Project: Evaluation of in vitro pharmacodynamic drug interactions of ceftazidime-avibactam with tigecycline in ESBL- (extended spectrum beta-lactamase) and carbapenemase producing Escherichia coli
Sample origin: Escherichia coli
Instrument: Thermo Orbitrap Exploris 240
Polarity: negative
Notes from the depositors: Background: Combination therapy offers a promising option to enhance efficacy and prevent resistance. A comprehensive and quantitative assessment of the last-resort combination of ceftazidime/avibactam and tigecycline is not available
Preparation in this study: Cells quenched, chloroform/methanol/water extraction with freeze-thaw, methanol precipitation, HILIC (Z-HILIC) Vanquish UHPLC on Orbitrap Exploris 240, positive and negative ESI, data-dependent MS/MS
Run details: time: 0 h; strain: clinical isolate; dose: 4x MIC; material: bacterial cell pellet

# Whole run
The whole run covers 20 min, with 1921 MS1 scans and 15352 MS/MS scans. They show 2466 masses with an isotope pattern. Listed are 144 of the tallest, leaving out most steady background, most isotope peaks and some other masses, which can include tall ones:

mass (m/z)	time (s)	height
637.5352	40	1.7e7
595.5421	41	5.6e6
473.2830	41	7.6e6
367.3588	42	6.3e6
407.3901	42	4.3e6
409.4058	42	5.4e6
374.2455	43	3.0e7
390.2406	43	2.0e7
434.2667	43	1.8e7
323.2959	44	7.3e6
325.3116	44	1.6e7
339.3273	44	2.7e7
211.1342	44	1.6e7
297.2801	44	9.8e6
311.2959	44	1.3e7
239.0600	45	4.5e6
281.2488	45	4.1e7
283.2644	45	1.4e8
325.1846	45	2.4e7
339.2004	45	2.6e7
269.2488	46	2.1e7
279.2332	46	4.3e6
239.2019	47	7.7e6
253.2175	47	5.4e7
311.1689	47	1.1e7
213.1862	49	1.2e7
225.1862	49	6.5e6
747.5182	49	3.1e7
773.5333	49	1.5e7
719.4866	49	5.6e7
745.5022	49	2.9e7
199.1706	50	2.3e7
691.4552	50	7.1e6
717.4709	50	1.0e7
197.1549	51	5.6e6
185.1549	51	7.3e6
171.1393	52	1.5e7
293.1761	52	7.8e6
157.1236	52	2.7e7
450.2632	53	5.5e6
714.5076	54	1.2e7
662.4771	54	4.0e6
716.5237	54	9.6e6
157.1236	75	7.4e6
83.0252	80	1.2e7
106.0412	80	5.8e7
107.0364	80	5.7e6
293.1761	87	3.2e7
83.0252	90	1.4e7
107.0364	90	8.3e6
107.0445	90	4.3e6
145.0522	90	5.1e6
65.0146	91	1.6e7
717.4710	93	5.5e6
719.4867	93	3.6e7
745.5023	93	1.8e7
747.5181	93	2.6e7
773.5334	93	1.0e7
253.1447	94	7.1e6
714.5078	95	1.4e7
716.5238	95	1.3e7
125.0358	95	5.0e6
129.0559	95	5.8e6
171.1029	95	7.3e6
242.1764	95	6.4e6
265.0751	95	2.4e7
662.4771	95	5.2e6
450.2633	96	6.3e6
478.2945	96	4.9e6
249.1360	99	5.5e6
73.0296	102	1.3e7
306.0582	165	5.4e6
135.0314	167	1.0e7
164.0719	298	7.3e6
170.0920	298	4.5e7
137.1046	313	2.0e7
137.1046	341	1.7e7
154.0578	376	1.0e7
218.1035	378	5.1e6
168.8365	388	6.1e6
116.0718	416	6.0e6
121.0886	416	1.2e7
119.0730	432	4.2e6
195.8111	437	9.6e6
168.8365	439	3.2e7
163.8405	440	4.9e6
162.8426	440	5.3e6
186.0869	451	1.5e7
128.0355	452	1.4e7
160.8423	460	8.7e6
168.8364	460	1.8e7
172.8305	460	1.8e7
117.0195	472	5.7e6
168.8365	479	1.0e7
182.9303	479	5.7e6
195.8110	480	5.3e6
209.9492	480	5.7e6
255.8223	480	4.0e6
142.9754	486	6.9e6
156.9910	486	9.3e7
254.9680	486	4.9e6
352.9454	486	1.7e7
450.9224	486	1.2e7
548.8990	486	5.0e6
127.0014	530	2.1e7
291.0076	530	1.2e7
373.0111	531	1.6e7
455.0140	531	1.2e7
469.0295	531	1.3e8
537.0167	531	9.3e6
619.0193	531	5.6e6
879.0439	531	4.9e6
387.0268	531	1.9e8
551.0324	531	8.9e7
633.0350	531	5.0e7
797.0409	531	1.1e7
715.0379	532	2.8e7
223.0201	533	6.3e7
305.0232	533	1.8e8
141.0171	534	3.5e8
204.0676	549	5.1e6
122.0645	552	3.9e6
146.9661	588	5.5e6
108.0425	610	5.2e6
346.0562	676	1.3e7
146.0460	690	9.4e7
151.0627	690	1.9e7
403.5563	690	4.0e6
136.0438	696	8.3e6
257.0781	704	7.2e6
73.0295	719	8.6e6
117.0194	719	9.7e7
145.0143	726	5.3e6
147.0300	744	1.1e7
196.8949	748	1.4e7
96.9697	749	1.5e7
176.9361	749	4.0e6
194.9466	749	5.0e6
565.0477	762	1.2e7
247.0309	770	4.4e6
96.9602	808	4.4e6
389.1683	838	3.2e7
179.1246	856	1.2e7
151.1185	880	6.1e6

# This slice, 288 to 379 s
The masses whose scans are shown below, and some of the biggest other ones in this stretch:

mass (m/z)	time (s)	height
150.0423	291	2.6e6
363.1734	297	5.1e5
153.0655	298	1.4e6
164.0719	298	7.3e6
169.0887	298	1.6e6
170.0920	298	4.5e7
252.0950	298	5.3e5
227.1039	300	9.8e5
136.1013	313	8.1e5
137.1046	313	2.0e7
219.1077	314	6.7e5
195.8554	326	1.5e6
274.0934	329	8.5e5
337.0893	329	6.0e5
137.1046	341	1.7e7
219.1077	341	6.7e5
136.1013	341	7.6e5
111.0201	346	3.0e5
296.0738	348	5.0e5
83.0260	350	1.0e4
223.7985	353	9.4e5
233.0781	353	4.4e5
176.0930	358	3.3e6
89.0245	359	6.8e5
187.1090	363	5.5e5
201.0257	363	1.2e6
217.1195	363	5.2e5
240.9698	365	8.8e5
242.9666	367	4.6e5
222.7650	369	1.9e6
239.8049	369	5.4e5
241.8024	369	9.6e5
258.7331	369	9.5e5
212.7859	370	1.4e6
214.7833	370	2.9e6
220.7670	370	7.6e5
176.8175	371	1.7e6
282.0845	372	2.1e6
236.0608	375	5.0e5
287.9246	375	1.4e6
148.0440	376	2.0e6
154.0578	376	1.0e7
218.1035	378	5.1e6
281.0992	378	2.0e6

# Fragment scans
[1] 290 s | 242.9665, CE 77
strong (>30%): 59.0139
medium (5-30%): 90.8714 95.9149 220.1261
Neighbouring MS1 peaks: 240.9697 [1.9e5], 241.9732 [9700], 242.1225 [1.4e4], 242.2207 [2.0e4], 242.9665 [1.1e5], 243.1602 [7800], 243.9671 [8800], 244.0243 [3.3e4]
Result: Best ion formula, uncertain: C9H8BrO3-. Estimated probability 0.62.
Peak assignments: 59.0139: C2H3O2- (loss of C7H5BrO)
Structure candidates for C9H9BrO3 [M-H]-, most likely first: (3-bromo-4-hydroxyphenyl)methyl acetate, CC(=O)OCc1ccc(O)c(Br)c1, p=0.14; something else, p=0.86

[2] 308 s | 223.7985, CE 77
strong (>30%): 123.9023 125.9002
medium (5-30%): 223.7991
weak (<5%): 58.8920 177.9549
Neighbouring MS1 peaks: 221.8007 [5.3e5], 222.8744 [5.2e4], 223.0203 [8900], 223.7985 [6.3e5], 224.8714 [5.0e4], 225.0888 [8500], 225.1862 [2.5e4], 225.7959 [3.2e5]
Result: Reads as inorganic or metal-containing ion. Estimated probability 0.65.

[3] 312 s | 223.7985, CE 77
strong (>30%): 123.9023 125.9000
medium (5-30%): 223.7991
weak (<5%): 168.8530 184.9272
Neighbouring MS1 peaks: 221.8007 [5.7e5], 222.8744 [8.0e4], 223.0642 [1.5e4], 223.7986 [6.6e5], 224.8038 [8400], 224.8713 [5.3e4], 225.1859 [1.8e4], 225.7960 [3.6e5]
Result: Reads as inorganic or metal-containing ion. Estimated probability 0.65.

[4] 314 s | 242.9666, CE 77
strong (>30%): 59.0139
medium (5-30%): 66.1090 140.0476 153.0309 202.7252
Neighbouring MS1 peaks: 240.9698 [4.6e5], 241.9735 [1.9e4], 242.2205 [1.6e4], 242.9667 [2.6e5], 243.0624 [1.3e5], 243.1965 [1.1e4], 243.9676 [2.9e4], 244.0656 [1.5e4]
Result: Best ion formula, uncertain: C9H8BrO3-. A better scan would help confirm this. Estimated probability 0.70.
Peak assignments: 59.0139: C2H3O2- (loss of C7H5BrO)

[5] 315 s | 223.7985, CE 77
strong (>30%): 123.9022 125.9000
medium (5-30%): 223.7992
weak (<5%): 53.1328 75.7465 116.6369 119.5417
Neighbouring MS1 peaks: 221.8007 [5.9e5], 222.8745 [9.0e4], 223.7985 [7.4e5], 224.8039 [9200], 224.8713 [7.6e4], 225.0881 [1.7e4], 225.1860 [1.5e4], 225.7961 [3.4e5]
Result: Reads as inorganic or metal-containing ion. A better scan would help confirm this. Estimated probability 0.78.

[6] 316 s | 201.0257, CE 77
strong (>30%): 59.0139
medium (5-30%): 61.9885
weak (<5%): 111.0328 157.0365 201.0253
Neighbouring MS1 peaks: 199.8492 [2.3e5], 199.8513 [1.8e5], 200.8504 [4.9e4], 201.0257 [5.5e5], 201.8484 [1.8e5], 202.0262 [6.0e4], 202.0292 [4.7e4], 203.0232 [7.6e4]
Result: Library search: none. Candidate ion formulas, none certain: C5H13O4S2-, score 0.08.

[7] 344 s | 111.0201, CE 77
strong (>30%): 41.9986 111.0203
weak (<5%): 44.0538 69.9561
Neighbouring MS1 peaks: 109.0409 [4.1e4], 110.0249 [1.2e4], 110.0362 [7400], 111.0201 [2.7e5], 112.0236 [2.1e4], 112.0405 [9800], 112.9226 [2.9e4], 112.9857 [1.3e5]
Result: Ion formula C4H3N2O2-; adduct and structure open. Estimated probability 1.00.
Peak assignments: 41.9986: CNO- (loss of C3H3NO); 111.0203: C4H3N2O2- (precursor)

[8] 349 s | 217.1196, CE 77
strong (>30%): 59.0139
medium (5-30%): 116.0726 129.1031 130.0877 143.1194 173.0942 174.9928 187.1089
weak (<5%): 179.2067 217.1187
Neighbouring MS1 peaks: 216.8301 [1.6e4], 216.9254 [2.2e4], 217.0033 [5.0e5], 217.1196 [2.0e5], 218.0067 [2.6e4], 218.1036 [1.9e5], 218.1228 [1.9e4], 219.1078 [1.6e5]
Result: Ion formula C9H17N2O4-; adduct and structure open. Estimated probability 0.99.
Peak assignments: 59.0139: C2H3O2- (loss of C7H14N2O2); 116.0726: C5H10NO2- (loss of C4H7NO2); 129.1031: C6H13N2O- (loss of C3H4O3); 130.0877: C6H12NO2- (loss of C3H5NO2); 143.1194: C7H15N2O- (loss of C2H2O3); 173.0942: C7H13N2O3- (loss of C2H4O); 187.1089: C8H15N2O3- (loss of CH2O); 217.1187: C9H17N2O4- (precursor)

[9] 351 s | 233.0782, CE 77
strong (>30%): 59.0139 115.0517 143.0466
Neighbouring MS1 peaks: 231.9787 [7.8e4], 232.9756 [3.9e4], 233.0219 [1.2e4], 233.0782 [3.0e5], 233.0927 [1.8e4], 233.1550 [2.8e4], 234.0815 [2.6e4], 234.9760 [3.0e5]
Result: Ion formula C8H13N2O6-; adduct and structure open. Estimated probability 0.98.
Peak assignments: 59.0139: C2H3O2- (loss of C6H10N2O4); 115.0517: C4H7N2O2- (loss of C4H6O4); 143.0466: C5H7N2O3- (loss of C3H6O3)

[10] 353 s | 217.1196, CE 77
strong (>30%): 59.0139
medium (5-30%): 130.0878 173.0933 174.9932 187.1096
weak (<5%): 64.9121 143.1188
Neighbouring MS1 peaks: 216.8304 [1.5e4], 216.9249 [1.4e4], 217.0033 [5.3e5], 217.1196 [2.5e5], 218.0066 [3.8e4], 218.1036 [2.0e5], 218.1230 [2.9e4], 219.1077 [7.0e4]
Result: Ion formula C9H17N2O4-; adduct and structure open. Estimated probability 0.99.
Peak assignments: 59.0139: C2H3O2- (loss of C7H14N2O2); 130.0878: C6H12NO2- (loss of C3H5NO2); 143.1188: C7H15N2O- (loss of C2H2O3); 173.0933: C7H13N2O3- (loss of C2H4O); 187.1096: C8H15N2O3- (loss of CH2O)

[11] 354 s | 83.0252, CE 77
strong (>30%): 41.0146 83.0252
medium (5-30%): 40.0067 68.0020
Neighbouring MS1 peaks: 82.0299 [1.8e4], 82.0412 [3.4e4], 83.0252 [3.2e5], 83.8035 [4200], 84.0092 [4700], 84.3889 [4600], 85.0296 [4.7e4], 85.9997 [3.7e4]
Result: Ion C3H3N2O-, likely [M-H]- of C3H4N2O; structure open. Estimated probability 0.99.
Peak assignments: 68.0020: C2N2O-•; 83.0252: C3H3N2O- (precursor)
Structure candidates for C3H4N2O [M-H]-, most likely first: N-cyanoacetamide, CC(=O)NC#N, p=0.43; something else, p=0.57

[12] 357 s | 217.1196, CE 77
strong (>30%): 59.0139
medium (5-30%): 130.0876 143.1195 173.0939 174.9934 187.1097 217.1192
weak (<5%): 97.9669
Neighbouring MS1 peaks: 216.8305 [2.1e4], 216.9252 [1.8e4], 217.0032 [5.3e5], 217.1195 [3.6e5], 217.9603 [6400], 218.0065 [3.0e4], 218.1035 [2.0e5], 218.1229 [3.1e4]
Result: Ion formula C9H17N2O4-; adduct and structure open. Estimated probability 0.99.
Peak assignments: 59.0139: C2H3O2- (loss of C7H14N2O2); 130.0876: C6H12NO2- (loss of C3H5NO2); 143.1195: C7H15N2O- (loss of C2H2O3); 173.0939: C7H13N2O3- (loss of C2H4O); 187.1097: C8H15N2O3- (loss of CH2O); 217.1192: C9H17N2O4- (precursor)

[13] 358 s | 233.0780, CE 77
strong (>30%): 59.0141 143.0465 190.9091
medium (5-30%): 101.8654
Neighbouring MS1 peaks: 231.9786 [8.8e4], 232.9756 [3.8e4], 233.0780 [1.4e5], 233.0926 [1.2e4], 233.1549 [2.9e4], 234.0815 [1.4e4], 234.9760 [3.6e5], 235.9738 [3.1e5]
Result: Ion formula C8H13N2O6-; adduct and structure open. Estimated probability 0.95.
Peak assignments: 59.0141: C2H3O2- (loss of C6H10N2O4); 143.0465: C5H7N2O3- (loss of C3H6O3)
Structure candidates for C8H14N2O6 [M-H]-, most likely first: O=C(C=CNC1OC(CO)C(O)C1O)NO, p=0.06; CC(=O)NC1C(=NO)OC(CO)C(O)C1O, p=0.04; something else, p=0.90

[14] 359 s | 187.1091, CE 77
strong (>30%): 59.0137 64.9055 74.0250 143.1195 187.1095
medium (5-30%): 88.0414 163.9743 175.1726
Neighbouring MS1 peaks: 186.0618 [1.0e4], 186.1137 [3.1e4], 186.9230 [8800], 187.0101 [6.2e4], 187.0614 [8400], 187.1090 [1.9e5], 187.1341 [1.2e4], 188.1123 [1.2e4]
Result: Ion C8H15N2O3-, likely [M-H]- of C8H16N2O3; structure open. Estimated probability 0.94. Class: Carboxylic acids and derivatives.
Peak assignments: 59.0137: C2H3O2- (loss of C6H12N2O); 74.0250: C2H4NO2- (loss of C6H11NO); 88.0414: C3H6NO2- (loss of C5H9NO); 143.1195: C7H15N2O- (loss of CO2); 187.1095: C8H15N2O3- (precursor)

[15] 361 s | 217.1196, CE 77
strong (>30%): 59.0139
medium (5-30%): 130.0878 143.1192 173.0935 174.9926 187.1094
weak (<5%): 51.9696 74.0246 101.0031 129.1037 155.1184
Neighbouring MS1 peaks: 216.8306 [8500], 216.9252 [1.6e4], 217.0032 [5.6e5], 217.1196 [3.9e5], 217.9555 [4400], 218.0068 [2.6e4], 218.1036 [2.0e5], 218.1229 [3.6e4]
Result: Ion formula C9H17N2O4-; adduct and structure open. Estimated probability 0.99.
Peak assignments: 59.0139: C2H3O2- (loss of C7H14N2O2); 129.1037: C6H13N2O- (loss of C3H4O3); 130.0878: C6H12NO2- (loss of C3H5NO2); 143.1192: C7H15N2O- (loss of C2H2O3); 155.1184: C8H15N2O- (loss of CH2O3); 173.0935: C7H13N2O3- (loss of C2H4O); 187.1094: C8H15N2O3- (loss of CH2O)

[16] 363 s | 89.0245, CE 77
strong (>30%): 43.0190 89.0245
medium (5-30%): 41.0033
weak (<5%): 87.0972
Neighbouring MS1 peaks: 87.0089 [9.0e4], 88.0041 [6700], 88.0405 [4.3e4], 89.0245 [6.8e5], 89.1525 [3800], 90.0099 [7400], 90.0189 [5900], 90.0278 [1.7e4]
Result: Ion formula C3H5O3-; adduct and structure open. Estimated probability 1.00.
Peak assignments: 41.0033: C2HO- (loss of CH4O2); 43.0190: C2H3O- (loss of CH2O2); 89.0245: C3H5O3- (precursor)

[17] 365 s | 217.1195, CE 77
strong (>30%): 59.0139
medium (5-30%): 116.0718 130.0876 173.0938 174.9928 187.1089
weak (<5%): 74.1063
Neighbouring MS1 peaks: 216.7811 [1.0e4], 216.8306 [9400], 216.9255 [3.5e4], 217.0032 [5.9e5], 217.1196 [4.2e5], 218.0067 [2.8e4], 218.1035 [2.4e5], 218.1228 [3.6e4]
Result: Ion formula C9H17N2O4-; adduct and structure open. Estimated probability 0.99.
Peak assignments: 59.0139: C2H3O2- (loss of C7H14N2O2); 116.0718: C5H10NO2- (loss of C4H7NO2); 130.0876: C6H12NO2- (loss of C3H5NO2); 173.0938: C7H13N2O3- (loss of C2H4O); 187.1089: C8H15N2O3- (loss of CH2O)

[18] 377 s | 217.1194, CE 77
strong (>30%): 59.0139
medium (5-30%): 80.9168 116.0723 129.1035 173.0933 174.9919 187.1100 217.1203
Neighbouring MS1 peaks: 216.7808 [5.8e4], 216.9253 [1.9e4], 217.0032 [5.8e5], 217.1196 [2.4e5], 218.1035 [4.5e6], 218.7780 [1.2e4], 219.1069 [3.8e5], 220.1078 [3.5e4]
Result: Ion formula C9H17N2O4-; adduct and structure open. Estimated probability 0.99.
Peak assignments: 59.0139: C2H3O2- (loss of C7H14N2O2); 116.0723: C5H10NO2- (loss of C4H7NO2); 129.1035: C6H13N2O- (loss of C3H4O3); 173.0933: C7H13N2O3- (loss of C2H4O); 217.1203: C9H17N2O4- (precursor)

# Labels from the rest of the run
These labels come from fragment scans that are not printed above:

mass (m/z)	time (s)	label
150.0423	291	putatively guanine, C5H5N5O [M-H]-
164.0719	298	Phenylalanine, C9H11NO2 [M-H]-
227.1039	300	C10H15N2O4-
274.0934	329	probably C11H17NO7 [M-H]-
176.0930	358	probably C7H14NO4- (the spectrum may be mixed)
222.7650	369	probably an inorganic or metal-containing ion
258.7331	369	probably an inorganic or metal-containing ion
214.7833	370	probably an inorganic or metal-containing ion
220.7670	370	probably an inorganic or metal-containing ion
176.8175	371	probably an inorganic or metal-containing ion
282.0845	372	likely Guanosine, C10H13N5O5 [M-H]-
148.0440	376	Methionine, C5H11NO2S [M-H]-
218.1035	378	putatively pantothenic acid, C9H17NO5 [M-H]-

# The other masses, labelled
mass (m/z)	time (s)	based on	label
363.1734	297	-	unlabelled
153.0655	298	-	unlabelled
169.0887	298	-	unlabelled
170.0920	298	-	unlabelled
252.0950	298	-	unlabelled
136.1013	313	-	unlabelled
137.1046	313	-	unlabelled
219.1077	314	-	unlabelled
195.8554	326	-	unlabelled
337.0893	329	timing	probably [M+NO3]- of the molecule that gives 274.0934 (C11H17NO7)
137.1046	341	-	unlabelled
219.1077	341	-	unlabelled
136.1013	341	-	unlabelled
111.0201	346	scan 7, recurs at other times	C4H3N2O2- (perhaps background, or a peak's tail)
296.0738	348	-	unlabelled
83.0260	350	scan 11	probably C3H4N2O [M-H]-
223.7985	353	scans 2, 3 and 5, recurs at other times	probably an inorganic or metal-containing ion (perhaps background, or a peak's tail)
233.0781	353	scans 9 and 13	C8H13N2O6-
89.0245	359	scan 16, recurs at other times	C3H5O3- (perhaps background, or a peak's tail)
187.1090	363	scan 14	probably C8H16N2O3 [M-H]-
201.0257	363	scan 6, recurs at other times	unlabelled (perhaps background, or a peak's tail)
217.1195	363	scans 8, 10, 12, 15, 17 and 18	C9H17N2O4-
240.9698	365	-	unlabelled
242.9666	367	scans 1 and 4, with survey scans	probably an isotope peak of 240.9698, and not the ion that its scan alone suggests
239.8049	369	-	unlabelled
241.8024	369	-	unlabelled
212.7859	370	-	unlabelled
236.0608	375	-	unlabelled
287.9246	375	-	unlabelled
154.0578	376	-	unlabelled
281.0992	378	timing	probably [M+NO3]- of the molecule that gives 218.1035 (putatively pantothenic acid)

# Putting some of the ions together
- At 329 s, 2 masses probably come from one molecule, C11H17NO7: 274.0934 [M-H]- and 337.0893 [M+NO3]-.
- At 378 s, 2 masses probably come from one molecule, putatively pantothenic acid (C9H17NO5): 218.1035 [M-H]- and 281.0992 [M+NO3]-.